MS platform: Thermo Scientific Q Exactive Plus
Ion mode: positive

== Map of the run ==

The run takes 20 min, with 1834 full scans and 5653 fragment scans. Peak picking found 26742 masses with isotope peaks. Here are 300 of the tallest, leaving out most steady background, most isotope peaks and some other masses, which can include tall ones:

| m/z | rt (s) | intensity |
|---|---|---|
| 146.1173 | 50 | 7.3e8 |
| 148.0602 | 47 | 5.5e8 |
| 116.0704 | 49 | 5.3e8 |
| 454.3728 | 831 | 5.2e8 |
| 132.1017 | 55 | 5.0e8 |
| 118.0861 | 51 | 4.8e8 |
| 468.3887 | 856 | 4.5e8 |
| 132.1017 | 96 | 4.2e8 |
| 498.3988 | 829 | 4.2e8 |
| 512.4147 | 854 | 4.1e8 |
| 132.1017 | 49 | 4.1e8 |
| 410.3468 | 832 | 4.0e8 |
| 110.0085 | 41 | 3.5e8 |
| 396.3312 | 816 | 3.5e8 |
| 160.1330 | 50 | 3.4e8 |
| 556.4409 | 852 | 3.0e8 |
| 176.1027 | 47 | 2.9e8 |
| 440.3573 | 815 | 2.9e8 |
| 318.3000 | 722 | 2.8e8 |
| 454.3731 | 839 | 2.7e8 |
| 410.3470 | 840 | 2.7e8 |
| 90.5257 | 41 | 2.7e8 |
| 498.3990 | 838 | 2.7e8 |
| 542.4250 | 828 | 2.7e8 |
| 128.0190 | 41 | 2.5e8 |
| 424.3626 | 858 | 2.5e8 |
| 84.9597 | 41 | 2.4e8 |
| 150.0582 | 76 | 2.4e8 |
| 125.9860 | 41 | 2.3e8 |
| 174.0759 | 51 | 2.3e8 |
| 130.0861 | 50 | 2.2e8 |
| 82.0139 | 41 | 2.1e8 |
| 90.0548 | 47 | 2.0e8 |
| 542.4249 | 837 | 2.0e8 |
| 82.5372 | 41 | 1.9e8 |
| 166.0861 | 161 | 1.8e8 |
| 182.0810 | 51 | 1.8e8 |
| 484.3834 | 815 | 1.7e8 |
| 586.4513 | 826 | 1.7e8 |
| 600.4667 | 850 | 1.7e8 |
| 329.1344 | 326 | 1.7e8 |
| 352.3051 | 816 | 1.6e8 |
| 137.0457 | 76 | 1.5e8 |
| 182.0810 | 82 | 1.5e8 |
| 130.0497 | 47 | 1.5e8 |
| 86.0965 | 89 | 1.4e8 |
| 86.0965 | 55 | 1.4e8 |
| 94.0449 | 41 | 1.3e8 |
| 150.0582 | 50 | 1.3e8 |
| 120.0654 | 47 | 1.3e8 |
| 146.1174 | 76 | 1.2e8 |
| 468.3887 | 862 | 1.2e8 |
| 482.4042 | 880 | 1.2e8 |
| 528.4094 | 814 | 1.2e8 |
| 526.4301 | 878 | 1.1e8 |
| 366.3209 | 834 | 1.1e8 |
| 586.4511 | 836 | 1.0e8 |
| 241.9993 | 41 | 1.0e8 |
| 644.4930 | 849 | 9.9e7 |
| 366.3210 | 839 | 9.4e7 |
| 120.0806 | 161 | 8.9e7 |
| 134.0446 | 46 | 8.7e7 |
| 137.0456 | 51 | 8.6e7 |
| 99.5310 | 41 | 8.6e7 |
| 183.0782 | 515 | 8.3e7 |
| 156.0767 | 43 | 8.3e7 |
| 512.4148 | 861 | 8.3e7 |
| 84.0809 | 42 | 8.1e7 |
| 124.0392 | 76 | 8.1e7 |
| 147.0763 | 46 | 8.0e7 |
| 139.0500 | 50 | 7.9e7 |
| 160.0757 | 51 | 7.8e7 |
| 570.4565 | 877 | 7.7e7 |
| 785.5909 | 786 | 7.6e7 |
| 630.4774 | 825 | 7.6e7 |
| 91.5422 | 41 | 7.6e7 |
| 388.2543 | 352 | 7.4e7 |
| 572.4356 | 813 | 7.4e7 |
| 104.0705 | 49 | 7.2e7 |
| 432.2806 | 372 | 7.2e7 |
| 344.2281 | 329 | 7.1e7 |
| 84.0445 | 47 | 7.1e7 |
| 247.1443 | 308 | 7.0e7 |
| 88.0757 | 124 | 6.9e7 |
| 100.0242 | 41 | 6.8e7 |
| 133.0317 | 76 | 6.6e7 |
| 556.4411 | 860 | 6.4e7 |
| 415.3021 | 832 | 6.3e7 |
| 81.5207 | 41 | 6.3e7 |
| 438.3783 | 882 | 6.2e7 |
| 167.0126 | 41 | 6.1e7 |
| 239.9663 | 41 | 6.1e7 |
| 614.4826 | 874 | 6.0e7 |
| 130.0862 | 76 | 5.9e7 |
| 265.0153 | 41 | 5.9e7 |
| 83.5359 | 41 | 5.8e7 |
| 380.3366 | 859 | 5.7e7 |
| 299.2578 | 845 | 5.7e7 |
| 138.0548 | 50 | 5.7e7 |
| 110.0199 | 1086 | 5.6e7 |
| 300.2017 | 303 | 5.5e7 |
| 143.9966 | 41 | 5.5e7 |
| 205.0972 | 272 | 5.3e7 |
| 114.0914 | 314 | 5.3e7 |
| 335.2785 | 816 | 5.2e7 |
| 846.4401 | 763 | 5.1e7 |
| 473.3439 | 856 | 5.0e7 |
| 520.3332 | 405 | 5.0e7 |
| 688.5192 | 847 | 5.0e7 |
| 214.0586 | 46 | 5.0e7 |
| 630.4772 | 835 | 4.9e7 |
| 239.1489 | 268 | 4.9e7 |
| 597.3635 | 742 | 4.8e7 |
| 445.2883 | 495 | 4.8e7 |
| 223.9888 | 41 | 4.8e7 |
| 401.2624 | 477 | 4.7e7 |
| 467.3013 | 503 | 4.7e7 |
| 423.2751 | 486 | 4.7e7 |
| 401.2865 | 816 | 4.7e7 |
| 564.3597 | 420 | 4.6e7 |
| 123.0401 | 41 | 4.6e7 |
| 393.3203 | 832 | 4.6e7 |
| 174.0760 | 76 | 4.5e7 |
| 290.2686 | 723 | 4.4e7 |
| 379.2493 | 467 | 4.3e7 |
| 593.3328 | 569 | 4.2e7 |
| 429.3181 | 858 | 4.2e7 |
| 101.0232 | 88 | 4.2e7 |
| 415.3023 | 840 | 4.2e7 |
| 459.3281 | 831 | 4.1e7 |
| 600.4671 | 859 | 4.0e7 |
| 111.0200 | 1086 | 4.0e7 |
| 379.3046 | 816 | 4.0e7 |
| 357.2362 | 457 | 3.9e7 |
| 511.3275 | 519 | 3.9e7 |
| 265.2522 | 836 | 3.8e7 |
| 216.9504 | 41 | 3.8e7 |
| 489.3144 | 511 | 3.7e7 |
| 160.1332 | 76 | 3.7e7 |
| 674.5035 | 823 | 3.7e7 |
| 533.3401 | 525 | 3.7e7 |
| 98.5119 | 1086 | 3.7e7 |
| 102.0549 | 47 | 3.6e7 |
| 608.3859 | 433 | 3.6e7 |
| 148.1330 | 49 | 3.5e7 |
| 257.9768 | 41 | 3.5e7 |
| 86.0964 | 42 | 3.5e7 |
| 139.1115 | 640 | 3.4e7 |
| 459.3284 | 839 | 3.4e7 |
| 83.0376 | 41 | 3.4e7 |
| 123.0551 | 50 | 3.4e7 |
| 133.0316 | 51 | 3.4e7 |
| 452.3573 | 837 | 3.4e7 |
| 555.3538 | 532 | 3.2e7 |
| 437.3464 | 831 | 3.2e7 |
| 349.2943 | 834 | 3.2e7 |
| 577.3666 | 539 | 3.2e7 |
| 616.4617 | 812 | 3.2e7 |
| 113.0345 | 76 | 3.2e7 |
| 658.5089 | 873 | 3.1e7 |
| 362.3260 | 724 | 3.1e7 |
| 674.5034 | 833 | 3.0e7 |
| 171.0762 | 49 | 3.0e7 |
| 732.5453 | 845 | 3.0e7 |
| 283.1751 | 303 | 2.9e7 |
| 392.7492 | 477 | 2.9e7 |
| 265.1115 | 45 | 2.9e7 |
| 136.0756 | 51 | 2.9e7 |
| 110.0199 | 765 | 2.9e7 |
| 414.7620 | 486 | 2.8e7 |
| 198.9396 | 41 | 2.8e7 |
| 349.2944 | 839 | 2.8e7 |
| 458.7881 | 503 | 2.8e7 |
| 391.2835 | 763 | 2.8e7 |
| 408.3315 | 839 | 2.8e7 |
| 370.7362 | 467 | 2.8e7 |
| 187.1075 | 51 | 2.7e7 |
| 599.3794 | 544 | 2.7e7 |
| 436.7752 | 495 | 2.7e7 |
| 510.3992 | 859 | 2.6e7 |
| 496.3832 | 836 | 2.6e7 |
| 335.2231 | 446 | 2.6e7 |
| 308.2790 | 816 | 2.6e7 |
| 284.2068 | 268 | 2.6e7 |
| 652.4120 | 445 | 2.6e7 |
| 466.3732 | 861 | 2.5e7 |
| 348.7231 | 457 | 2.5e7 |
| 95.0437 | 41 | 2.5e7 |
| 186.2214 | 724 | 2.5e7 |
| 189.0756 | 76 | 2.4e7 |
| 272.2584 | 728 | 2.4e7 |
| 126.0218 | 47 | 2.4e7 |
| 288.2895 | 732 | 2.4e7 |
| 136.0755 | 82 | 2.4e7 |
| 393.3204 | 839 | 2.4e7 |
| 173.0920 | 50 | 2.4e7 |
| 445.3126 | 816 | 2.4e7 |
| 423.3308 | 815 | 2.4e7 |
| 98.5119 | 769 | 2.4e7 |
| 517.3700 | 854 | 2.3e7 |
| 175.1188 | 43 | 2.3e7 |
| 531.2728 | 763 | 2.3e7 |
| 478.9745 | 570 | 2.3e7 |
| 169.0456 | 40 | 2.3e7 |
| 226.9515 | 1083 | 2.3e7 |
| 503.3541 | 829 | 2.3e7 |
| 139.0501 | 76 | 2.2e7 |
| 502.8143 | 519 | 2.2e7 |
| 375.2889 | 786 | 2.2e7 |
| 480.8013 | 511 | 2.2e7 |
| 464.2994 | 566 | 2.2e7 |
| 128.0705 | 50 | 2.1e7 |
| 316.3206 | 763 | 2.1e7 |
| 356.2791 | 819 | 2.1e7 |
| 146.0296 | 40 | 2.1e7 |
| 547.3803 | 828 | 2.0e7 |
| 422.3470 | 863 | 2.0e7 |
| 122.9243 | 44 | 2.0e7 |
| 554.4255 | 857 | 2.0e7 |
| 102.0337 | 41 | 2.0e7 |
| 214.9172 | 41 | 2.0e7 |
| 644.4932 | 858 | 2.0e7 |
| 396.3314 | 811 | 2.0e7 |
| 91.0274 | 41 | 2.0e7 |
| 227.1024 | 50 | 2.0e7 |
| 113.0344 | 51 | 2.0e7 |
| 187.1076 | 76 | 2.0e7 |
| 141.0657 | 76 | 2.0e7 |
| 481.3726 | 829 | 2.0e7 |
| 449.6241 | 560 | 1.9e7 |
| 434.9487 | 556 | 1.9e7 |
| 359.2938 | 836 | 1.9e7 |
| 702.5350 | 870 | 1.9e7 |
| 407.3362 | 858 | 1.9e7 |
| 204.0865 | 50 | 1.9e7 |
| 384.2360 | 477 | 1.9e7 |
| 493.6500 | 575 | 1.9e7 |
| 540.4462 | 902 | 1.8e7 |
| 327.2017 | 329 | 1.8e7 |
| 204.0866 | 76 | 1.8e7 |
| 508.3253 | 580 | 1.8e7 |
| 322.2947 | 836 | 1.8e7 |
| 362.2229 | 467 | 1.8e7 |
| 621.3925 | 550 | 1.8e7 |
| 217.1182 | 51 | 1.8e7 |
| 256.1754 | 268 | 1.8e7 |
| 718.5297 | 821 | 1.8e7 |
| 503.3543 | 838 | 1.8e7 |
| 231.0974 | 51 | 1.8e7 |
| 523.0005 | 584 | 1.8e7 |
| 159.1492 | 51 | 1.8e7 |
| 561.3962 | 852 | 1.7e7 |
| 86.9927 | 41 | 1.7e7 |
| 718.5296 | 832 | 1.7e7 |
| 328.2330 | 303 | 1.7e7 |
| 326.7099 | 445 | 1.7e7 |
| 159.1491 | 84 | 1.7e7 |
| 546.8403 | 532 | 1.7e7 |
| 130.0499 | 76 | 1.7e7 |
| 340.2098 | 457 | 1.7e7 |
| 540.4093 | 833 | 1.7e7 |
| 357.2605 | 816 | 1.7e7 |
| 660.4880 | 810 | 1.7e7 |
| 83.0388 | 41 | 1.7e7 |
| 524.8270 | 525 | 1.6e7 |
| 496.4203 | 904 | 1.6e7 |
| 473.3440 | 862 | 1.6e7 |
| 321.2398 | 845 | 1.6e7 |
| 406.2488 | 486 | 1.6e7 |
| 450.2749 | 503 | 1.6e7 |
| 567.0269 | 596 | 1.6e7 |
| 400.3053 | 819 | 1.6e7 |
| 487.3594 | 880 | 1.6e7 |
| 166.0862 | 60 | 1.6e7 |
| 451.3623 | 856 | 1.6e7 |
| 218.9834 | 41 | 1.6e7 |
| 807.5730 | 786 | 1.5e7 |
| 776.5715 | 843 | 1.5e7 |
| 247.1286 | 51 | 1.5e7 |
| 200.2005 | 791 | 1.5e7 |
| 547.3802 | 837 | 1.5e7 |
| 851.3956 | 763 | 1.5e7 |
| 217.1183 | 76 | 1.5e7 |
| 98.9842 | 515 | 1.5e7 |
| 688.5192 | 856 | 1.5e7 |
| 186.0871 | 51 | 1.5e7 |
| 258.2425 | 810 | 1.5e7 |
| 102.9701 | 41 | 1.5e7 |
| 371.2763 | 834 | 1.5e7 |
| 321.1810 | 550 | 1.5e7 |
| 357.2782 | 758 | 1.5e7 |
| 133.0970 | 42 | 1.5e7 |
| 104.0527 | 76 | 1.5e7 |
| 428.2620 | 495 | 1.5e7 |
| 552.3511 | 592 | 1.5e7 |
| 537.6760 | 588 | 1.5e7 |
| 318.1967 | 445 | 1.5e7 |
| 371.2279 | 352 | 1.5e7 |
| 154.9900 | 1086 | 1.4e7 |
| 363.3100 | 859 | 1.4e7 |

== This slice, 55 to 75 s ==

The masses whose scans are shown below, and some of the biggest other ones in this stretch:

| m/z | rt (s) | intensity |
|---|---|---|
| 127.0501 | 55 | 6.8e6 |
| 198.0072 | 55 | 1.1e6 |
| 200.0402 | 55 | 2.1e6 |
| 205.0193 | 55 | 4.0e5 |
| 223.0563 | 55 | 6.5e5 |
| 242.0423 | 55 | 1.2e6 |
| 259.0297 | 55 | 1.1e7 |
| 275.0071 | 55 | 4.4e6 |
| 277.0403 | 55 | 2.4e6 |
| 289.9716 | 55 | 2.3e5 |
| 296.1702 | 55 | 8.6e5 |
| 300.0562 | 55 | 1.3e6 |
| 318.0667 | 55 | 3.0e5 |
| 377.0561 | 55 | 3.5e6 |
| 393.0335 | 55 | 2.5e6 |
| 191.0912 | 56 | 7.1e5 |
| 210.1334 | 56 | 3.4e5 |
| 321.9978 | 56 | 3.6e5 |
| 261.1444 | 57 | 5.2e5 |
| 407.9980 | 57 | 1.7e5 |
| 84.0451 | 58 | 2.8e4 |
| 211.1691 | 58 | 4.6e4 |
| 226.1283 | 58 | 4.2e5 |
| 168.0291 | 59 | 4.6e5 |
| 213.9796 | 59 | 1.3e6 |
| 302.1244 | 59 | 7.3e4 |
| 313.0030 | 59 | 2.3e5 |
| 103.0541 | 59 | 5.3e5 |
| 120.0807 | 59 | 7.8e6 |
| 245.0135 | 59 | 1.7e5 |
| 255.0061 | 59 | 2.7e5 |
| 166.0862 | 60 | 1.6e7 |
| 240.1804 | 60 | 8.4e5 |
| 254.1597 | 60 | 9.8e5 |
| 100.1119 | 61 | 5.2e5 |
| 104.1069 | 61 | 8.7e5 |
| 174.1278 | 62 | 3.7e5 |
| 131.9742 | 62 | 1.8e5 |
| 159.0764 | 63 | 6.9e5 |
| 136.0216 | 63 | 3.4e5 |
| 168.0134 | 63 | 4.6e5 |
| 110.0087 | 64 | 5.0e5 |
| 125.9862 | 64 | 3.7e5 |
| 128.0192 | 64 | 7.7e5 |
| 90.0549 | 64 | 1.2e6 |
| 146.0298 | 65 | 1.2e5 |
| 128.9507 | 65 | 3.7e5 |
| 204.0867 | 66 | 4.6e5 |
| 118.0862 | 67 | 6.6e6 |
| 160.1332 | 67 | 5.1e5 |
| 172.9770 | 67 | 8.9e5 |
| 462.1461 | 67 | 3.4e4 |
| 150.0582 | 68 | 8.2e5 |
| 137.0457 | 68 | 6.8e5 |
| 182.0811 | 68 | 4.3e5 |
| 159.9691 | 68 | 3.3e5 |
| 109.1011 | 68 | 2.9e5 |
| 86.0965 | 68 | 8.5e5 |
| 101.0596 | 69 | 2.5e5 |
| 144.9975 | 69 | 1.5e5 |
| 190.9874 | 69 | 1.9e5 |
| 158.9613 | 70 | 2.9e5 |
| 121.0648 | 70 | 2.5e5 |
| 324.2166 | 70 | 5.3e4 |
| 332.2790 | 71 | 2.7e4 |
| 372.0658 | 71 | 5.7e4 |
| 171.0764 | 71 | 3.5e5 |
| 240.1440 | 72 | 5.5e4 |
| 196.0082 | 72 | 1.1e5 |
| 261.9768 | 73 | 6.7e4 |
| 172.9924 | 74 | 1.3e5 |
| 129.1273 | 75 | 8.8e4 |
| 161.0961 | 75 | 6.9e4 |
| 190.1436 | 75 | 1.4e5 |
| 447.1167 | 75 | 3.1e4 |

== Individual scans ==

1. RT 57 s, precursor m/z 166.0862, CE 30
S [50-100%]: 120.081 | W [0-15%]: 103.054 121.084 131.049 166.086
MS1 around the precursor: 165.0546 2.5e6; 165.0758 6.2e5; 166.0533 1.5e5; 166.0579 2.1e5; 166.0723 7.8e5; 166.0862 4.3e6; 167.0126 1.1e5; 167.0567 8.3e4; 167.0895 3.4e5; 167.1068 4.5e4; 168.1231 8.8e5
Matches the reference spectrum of Phenylalanine. Formula C9H11NO2, ion [M+H]+, structure NC(Cc1ccccc1)C(=O)O.
Peaks:
  166.086: C9H12NO2+ precursor
  131.049: C9H7O+ (H2O + NH3 lost)
  120.081: C8H10N+ (CH2O2 lost)
  103.054: C8H7+ (CH5NO2 lost)

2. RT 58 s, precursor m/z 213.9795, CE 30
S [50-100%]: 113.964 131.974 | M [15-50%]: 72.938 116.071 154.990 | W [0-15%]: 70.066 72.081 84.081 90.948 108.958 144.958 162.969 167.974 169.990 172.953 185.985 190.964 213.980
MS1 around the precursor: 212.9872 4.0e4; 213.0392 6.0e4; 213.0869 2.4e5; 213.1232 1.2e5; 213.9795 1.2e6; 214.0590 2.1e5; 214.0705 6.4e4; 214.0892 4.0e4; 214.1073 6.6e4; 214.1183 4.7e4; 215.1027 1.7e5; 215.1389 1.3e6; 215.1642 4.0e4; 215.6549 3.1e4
Likely inorganic or metal-containing ion. (p = 0.80)

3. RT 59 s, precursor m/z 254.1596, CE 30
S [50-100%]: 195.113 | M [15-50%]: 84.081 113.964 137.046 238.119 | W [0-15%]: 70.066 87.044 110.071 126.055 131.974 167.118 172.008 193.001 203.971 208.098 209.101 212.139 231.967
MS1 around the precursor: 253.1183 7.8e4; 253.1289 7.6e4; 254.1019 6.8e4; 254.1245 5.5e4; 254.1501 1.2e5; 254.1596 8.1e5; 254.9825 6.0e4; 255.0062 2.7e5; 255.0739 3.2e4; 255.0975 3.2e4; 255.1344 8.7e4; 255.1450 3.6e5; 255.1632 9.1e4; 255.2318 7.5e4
C11H20N5O2+; most likely C11H19N5O2 as [M+H]+. No structure assigned. (p = 0.81). Class: Carboxylic acids and derivatives. This scan alone may not settle the call.
Peaks:
  212.139: C10H18N3O2+ (CH2N2 lost)
  195.113: C10H15N2O2+ (CH5N3 lost)
  167.118: C9H15N2O+ (C2H5N3O lost)
  137.046: C5H5N4O+ (C6H15NO lost)
  126.055: C6H8NO2+ (C5H12N4 lost)
  110.071: C5H8N3+ (C6H12N2O2 lost)
  87.044: C4H7O2+ (C7H13N5 lost)
  84.081: C5H10N+ (C6H10N4O2 lost)
  70.066: C4H8N+ (C7H12N4O2 lost)
Candidates for C11H19N5O2 [M+H]+, with the chance of each:
  0.48 Verpacamide A, NC(N)=NCCCC1NC(=O)C2CCCN2C1=O
  0.52 something else

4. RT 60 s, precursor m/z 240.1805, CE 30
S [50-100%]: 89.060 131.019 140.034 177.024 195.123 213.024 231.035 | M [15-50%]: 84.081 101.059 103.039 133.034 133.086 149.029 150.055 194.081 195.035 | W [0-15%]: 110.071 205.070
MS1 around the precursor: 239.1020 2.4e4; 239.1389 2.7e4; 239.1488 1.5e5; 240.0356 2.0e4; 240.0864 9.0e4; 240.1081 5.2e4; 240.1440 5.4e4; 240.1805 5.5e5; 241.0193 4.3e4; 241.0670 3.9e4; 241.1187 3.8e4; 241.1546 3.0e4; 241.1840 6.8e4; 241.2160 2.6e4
Composition C10H26NO5+; not identified further. This scan alone may not settle the call. Some main peaks are unassigned, so the spectrum may be mixed.

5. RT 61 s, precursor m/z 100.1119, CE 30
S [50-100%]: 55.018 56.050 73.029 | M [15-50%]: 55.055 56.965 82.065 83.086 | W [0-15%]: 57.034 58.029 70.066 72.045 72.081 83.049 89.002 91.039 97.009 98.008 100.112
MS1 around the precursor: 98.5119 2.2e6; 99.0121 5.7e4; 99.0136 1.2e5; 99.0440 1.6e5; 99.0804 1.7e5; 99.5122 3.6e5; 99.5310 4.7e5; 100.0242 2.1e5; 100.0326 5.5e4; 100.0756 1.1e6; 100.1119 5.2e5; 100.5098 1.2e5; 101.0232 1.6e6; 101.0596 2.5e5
C6H14N+; most likely C6H13N as [M+H]+. No structure assigned. The spectrum may be mixed.

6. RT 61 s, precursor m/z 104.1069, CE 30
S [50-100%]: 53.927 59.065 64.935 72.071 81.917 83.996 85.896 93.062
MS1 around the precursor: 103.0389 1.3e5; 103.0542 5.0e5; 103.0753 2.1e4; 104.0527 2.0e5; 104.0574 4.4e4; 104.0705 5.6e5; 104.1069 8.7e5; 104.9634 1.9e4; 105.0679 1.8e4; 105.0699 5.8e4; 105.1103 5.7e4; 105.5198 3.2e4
Ion formula probably C5H14NO+. Some main peaks are unassigned, so the spectrum may be mixed.

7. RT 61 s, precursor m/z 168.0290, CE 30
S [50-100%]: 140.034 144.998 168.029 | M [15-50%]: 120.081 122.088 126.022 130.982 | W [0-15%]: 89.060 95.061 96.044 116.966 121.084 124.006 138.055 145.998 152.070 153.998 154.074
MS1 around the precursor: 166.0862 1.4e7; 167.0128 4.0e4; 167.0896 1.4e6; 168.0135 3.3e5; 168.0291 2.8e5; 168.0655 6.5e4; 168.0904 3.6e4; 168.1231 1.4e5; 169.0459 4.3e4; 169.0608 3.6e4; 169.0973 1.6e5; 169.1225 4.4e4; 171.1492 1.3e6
C7H6NO4+; most likely C7H5NO4 as [M+H]+. No structure assigned. Some main peaks are unassigned, so the spectrum may be mixed. The spectrum may be mixed.

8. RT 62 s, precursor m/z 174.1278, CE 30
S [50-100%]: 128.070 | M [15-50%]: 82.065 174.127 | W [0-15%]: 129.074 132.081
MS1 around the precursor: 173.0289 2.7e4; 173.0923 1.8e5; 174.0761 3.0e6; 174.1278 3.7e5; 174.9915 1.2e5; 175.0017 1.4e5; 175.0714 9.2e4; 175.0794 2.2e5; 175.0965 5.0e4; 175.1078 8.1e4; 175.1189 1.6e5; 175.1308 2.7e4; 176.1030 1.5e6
Ion formula probably C12H16N+. This scan alone may not settle the call. Some main peaks are unassigned, so the spectrum may be mixed. The spectrum may be mixed.

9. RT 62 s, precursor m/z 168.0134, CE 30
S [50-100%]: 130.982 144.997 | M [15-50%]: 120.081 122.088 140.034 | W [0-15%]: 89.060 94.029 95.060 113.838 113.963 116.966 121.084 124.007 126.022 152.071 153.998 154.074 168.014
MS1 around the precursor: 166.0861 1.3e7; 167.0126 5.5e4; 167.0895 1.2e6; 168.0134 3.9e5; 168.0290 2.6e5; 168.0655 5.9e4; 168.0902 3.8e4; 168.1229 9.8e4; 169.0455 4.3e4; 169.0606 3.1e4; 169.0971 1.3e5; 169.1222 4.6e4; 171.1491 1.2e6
Unknown. The spectrum may be mixed.

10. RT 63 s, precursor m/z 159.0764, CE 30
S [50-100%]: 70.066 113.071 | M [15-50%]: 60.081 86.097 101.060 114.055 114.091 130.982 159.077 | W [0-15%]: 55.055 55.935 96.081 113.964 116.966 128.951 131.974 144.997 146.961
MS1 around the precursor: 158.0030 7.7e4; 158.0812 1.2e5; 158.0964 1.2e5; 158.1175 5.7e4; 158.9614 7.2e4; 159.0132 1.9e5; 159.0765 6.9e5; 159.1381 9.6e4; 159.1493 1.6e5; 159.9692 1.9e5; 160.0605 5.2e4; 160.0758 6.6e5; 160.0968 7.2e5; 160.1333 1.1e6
Ion formula probably C6H11N2O3+. (p = 0.69) The spectrum may be mixed.
Peaks:
  159.077: C6H11N2O3+ precursor
  114.055: C5H8NO2+ (CH3NO lost)
  113.071: C5H9N2O+ (CH2O2 lost)
  101.060: C5H9O2+ (CH2N2O lost)
  70.066: C4H8N+ (C2H3NO3 lost)
  60.081: C3H10N+ (C3HNO3 lost)
  55.055: C4H7+ (C2H4N2O3 lost)

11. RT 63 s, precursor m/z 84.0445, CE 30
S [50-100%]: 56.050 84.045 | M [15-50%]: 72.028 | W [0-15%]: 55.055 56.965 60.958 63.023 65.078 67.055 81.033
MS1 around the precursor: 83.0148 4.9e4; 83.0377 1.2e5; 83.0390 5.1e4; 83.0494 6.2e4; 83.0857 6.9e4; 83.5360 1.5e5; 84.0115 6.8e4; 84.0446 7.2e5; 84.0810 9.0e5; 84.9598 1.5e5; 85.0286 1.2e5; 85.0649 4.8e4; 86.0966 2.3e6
Ion formula probably C4H6NO+. This scan alone may not settle the call. (p = 0.81) The spectrum may be mixed.
Peaks:
  84.045: C4H6NO+ precursor
  56.050: C3H6N+ (CO lost)

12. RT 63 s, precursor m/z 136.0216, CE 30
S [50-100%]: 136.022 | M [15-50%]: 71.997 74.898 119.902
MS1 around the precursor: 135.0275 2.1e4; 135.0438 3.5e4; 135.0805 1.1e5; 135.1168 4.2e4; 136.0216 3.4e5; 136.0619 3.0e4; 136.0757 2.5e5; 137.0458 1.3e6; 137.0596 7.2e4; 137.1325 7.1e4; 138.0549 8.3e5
Ion formula probably C7H6NS+. Some main peaks are unassigned, so the spectrum may be mixed. The spectrum may be mixed.

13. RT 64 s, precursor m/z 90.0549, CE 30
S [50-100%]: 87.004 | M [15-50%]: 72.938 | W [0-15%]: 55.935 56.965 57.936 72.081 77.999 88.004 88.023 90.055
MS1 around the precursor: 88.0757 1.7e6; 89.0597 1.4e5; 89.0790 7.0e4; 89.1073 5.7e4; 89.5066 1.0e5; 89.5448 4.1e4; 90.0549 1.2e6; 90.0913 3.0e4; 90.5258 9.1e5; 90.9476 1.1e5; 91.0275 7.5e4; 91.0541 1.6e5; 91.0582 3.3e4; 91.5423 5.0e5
Composition C3H8NO2+; not identified further. Some main peaks are unassigned, so the spectrum may be mixed.

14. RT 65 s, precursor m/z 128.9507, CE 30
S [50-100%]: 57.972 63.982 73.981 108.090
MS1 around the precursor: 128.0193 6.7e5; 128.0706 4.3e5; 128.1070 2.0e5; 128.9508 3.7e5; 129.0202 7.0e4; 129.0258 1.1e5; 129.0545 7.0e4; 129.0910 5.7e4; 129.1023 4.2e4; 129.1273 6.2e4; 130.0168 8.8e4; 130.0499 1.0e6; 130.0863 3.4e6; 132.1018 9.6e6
Ion formula probably C2H3Cl2O2+. Some main peaks are unassigned, so the spectrum may be mixed. The spectrum may be mixed.

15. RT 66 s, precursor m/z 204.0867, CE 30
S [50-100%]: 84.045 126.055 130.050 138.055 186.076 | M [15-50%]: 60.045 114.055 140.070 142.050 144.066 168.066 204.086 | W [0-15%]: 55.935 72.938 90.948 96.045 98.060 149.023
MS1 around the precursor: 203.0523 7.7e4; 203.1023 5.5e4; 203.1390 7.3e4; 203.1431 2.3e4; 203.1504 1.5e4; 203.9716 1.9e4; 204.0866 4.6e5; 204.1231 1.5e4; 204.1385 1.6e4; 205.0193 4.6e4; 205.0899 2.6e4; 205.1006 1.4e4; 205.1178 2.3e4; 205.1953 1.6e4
Composition C8H14NO5+; not identified further. (p = 1.00).
Peaks:
  204.086: C8H14NO5+ precursor
  186.076: C8H12NO4+ (H2O lost)
  168.066: C8H10NO3+ (2 H2O lost)
  144.066: C6H10NO3+ (C2H4O2 lost)
  142.050: C6H8NO3+ (C2H6O2 lost)
  140.070: C7H10NO2+ (CH2O2 + H2O lost)
  138.055: C7H8NO2+
  130.050: C5H8NO3+ (C3H6O2 lost)
  126.055: C6H8NO2+ (C2H6O3 lost)
  114.055: C5H8NO2+ (C3H6O3 lost)
  98.060: C5H8NO+ (C3H6O4 lost)
  96.045: C5H6NO+ (C3H8O4 lost)
  84.045: C4H6NO+ (C4H8O4 lost)
  60.045: C2H6NO+ (C6H8O4 lost)

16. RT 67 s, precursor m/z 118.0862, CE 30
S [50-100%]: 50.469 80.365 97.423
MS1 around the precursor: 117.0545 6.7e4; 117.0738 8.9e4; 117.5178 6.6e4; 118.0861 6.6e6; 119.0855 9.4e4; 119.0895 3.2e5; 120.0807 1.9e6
Ion formula probably C5H12NO2+. This scan alone may not settle the call. Some main peaks are unassigned, so the spectrum may be mixed.

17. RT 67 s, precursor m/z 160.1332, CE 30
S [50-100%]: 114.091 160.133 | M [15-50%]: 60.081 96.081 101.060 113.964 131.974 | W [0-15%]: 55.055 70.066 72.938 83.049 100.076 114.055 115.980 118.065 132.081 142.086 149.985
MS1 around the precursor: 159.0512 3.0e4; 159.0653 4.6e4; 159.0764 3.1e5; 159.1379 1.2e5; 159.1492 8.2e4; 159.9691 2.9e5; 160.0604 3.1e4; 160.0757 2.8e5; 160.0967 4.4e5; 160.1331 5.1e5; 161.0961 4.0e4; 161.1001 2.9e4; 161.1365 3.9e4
Composition C8H18NO2+; not identified further. (p = 1.00).
Peaks:
  160.133: C8H18NO2+ precursor
  114.091: C6H12NO+ (C2H6O lost)
  101.060: C5H9O2+ (C3H9N lost)
  100.076: C5H10NO+ (C3H8O lost)
  96.081: C6H10N+
  83.049: C5H7O+
  70.066: C4H8N+ (C4H10O2 lost)
  60.081: C3H10N+ (C5H8O2 lost)
  55.055: C4H7+ (C4H11NO2 lost)

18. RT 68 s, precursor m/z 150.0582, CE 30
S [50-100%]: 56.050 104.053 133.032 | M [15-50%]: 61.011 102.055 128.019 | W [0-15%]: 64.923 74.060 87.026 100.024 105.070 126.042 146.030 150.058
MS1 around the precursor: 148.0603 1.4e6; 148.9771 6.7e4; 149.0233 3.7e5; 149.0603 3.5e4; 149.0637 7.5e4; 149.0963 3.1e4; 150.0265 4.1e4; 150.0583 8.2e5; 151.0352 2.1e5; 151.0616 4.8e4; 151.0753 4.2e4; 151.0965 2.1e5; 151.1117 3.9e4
Level 2: Methionine | C5H11NO2S | [M+H]+ | CSCCC(N)C(=O)O.
Peaks:
  150.058: C5H12NO2S+ precursor
  133.032: C5H9O2S+ (NH3 lost)
  104.053: C4H10NS+ (CH2O2 lost)
  102.055: C4H8NO2+ (CH4S lost)
  87.026: C4H7S+ (CH5NO2 lost)
  74.060: C3H8NO+ (C2H4OS lost)
  61.011: C2H5S+ (C3H7NO2 lost)
  56.050: C3H6N+ (C2H6O2S lost)

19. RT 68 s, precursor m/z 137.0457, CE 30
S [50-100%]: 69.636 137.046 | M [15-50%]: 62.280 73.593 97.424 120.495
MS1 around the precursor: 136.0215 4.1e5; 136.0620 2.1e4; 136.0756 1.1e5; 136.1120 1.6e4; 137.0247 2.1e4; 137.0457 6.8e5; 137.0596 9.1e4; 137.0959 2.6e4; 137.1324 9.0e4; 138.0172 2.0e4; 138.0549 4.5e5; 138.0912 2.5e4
Composition C5H5N4O+; not identified further. This scan alone may not settle the call. Some main peaks are unassigned, so the spectrum may be mixed.

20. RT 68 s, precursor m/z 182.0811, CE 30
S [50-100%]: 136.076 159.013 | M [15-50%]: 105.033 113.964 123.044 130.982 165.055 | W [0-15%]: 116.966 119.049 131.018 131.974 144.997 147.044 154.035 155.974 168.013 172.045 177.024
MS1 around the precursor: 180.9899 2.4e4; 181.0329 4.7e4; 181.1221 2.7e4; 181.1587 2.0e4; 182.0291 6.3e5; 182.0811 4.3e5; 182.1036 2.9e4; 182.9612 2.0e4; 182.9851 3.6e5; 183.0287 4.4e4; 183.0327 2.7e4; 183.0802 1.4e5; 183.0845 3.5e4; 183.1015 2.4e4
Composition C9H12NO3+; not identified further. This scan alone may not settle the call. Some main peaks are unassigned, so the spectrum may be mixed. The spectrum may be mixed.

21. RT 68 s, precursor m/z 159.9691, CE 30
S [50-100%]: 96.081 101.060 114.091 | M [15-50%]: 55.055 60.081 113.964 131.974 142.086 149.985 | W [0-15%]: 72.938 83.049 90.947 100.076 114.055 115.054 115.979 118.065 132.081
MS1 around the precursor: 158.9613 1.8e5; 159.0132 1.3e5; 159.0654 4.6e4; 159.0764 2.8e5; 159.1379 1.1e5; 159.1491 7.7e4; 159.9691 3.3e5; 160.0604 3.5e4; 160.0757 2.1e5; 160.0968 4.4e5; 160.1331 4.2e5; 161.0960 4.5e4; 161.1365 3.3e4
Reads as iron adduct ion (FeC3H6NO3+). This scan alone may not settle the call. (p = 0.95) The spectrum may be mixed.

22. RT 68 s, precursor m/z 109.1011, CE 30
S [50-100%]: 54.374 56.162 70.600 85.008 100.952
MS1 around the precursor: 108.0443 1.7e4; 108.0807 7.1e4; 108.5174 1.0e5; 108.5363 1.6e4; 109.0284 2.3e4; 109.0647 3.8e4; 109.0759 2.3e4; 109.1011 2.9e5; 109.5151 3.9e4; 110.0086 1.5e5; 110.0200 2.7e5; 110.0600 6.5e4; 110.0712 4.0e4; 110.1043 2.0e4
Ion formula probably C8H13+. May be an in-source fragment. Some main peaks are unassigned, so the spectrum may be mixed. The spectrum may be mixed.

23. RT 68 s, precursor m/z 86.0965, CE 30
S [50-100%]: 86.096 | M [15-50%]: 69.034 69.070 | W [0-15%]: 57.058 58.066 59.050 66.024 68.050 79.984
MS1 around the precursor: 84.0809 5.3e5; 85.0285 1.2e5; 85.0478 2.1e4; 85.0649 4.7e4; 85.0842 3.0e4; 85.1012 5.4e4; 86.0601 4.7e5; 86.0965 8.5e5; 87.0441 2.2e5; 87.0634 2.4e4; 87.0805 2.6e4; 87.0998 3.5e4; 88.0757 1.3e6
C5H12N+; most likely C5H11N as [M+H]+. No structure assigned. (p = 0.78).
Peaks:
  86.096: C5H12N+ precursor
  69.070: C5H9+ (NH3 lost)
  58.066: C3H8N+ (C2H4 lost)

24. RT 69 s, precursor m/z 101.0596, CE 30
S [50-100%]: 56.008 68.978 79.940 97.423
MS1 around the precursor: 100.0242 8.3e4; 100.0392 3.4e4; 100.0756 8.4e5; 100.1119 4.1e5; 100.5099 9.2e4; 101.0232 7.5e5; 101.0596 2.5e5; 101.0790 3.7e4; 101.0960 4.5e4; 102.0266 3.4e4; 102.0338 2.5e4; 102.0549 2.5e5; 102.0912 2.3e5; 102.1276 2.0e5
Ion formula probably C5H9O2+. Some main peaks are unassigned, so the spectrum may be mixed. The spectrum may be mixed.

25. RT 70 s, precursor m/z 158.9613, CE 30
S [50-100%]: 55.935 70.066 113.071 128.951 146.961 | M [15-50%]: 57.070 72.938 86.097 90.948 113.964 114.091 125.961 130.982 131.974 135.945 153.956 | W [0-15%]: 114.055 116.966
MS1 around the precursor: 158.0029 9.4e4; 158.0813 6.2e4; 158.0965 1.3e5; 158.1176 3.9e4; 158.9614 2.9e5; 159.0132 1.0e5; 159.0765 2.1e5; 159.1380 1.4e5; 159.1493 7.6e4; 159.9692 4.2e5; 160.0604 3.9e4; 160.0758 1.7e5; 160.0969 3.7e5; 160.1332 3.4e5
Likely salt cluster ion. This scan alone may not settle the call. (p = 0.95) The spectrum may be mixed.

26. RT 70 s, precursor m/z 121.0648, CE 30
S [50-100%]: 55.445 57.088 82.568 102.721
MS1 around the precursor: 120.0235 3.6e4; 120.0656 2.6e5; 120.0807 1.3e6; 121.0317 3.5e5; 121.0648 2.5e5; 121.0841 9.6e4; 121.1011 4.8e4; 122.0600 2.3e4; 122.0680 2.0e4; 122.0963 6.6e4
Ion formula probably C8H9O+. This scan alone may not settle the call. Some main peaks are unassigned, so the spectrum may be mixed. The spectrum may be mixed.

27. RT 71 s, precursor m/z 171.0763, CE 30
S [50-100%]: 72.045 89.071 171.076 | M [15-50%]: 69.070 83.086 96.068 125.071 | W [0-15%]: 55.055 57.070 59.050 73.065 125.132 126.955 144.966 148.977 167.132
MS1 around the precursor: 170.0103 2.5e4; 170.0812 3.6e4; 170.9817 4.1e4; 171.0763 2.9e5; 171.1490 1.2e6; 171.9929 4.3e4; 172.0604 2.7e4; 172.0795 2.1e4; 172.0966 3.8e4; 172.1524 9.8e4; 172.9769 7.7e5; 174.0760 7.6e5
[M+H]+ of C7H10N2O3; best candidate, uncertain: 1-methyl-5-imidazolelactic acid, Cn1cncc1CC(O)C(=O)O. (p = 0.50) The spectrum may be mixed.
Peaks:
  171.076: C7H11N2O3+ precursor
  125.071: C6H9N2O+ (CH2O2 lost)
  89.071: C3H9N2O+ (C4H2O2 lost)
  83.086: C6H11+ (CN2O3 lost)
  72.045: C3H6NO+ (C4H5NO2 lost)
  69.070: C5H9+ (C2H2N2O3 lost)
  55.055: C4H7+ (C3H4N2O3 lost)
Candidates for C7H10N2O3 [M+H]+, with the chance of each:
  0.50 1-methyl-5-imidazolelactic acid, Cn1cncc1CC(O)C(=O)O
  0.50 something else

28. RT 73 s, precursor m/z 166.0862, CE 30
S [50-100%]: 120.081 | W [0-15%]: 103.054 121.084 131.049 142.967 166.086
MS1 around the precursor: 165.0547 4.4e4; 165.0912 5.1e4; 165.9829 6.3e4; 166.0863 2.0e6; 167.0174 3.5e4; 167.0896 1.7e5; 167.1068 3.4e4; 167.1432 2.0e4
Putatively Phenylalanine (C9H11NO2, [M+H]+): NC(Cc1ccccc1)C(=O)O. (Carboxylic acids and derivatives).
Peaks:
  166.086: C9H12NO2+ precursor
  131.049: C9H7O+ (H2O + NH3 lost)
  120.081: C8H10N+ (CH2O2 lost)
  103.054: C8H7+ (CH5NO2 lost)

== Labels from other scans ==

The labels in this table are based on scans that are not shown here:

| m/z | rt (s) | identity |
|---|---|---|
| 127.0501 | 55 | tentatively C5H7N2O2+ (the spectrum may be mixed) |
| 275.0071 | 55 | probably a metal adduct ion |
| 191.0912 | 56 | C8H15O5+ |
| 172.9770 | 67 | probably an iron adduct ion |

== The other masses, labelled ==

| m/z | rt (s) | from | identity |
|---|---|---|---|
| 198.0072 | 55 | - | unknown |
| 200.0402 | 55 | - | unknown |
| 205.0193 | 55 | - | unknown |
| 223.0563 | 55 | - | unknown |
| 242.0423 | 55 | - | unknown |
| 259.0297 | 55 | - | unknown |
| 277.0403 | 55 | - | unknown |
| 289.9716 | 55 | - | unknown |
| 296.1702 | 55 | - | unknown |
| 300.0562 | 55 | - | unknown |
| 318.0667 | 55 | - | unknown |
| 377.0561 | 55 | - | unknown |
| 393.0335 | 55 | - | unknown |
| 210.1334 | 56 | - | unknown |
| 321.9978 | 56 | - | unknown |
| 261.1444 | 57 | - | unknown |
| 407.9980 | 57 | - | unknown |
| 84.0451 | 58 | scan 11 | tentatively C4H6NO+ (the spectrum may be mixed) |
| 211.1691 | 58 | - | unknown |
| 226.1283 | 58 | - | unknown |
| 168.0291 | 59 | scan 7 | probably C7H5NO4 [M+H]+ (the spectrum may be mixed) |
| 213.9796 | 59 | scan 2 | probably an inorganic or metal-containing ion |
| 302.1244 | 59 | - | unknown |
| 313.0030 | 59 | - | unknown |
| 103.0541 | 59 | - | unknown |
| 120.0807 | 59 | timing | probably an in-source fragment of the molecule that gives 166.0862 (putatively Phenylalanine) |
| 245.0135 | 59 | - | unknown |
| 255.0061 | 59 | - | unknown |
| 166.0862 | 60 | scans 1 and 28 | putatively Phenylalanine, C9H11NO2 [M+H]+ |
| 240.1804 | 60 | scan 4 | probably C10H26NO5+ (the spectrum may be mixed) |
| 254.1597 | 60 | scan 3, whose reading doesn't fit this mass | unknown |
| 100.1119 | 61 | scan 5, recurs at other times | probably C6H13N [M+H]+ (the spectrum may be mixed) (perhaps background, or a peak's tail) |
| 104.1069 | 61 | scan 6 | tentatively C5H14NO+ (the spectrum may be mixed) |
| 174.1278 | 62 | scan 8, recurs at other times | tentatively C12H16N+ (the spectrum may be mixed) (perhaps background, or a peak's tail) |
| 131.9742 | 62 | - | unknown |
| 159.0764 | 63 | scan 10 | tentatively C6H11N2O3+ (the spectrum may be mixed) |
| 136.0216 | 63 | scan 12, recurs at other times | tentatively C7H6NS+ (the spectrum may be mixed) (perhaps background, or a peak's tail) |
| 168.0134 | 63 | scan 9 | unknown |
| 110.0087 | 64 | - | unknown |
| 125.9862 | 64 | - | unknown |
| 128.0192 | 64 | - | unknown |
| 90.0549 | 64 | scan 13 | probably C3H8NO2+ (the spectrum may be mixed) |
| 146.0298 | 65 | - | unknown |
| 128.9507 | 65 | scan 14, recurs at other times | tentatively C2H3Cl2O2+ (the spectrum may be mixed) (perhaps background, or a peak's tail) |
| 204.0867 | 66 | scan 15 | C8H14NO5+ |
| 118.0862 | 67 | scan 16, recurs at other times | tentatively C5H12NO2+ (the spectrum may be mixed) (perhaps background, or a peak's tail) |
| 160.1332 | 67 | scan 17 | C8H18NO2+ |
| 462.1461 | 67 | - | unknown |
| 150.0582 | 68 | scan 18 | putatively Methionine, C5H11NO2S [M+H]+ |
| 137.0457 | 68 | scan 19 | probably C5H5N4O+ (the spectrum may be mixed) |
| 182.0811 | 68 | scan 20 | probably C9H12NO3+ (the spectrum may be mixed) |
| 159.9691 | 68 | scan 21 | probably an iron adduct ion |
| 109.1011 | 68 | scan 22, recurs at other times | tentatively C8H13+ (the spectrum may be mixed) (perhaps background, or a peak's tail) |
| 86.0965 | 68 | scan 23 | probably C5H11N [M+H]+ |
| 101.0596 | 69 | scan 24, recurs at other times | tentatively C5H9O2+ (the spectrum may be mixed) (perhaps background, or a peak's tail) |
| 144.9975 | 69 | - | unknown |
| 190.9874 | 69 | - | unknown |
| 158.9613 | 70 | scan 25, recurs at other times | probably a salt cluster ion (perhaps background, or a peak's tail) |
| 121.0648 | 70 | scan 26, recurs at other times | tentatively C8H9O+ (the spectrum may be mixed) (perhaps background, or a peak's tail) |
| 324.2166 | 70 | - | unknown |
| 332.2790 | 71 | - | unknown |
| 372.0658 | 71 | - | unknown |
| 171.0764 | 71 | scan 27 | tentatively 1-methyl-5-imidazolelactic acid, C7H10N2O3 [M+H]+ (the spectrum may be mixed) |
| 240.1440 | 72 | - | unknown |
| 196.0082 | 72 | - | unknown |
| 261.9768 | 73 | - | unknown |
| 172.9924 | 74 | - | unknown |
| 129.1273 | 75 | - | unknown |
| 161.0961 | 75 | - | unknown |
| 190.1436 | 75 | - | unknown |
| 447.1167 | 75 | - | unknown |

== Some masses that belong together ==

- At 60 s, 2 masses probably come from one molecule, putatively Phenylalanine (C9H11NO2): 166.0862 [M+H]+ and 120.0807 fragment.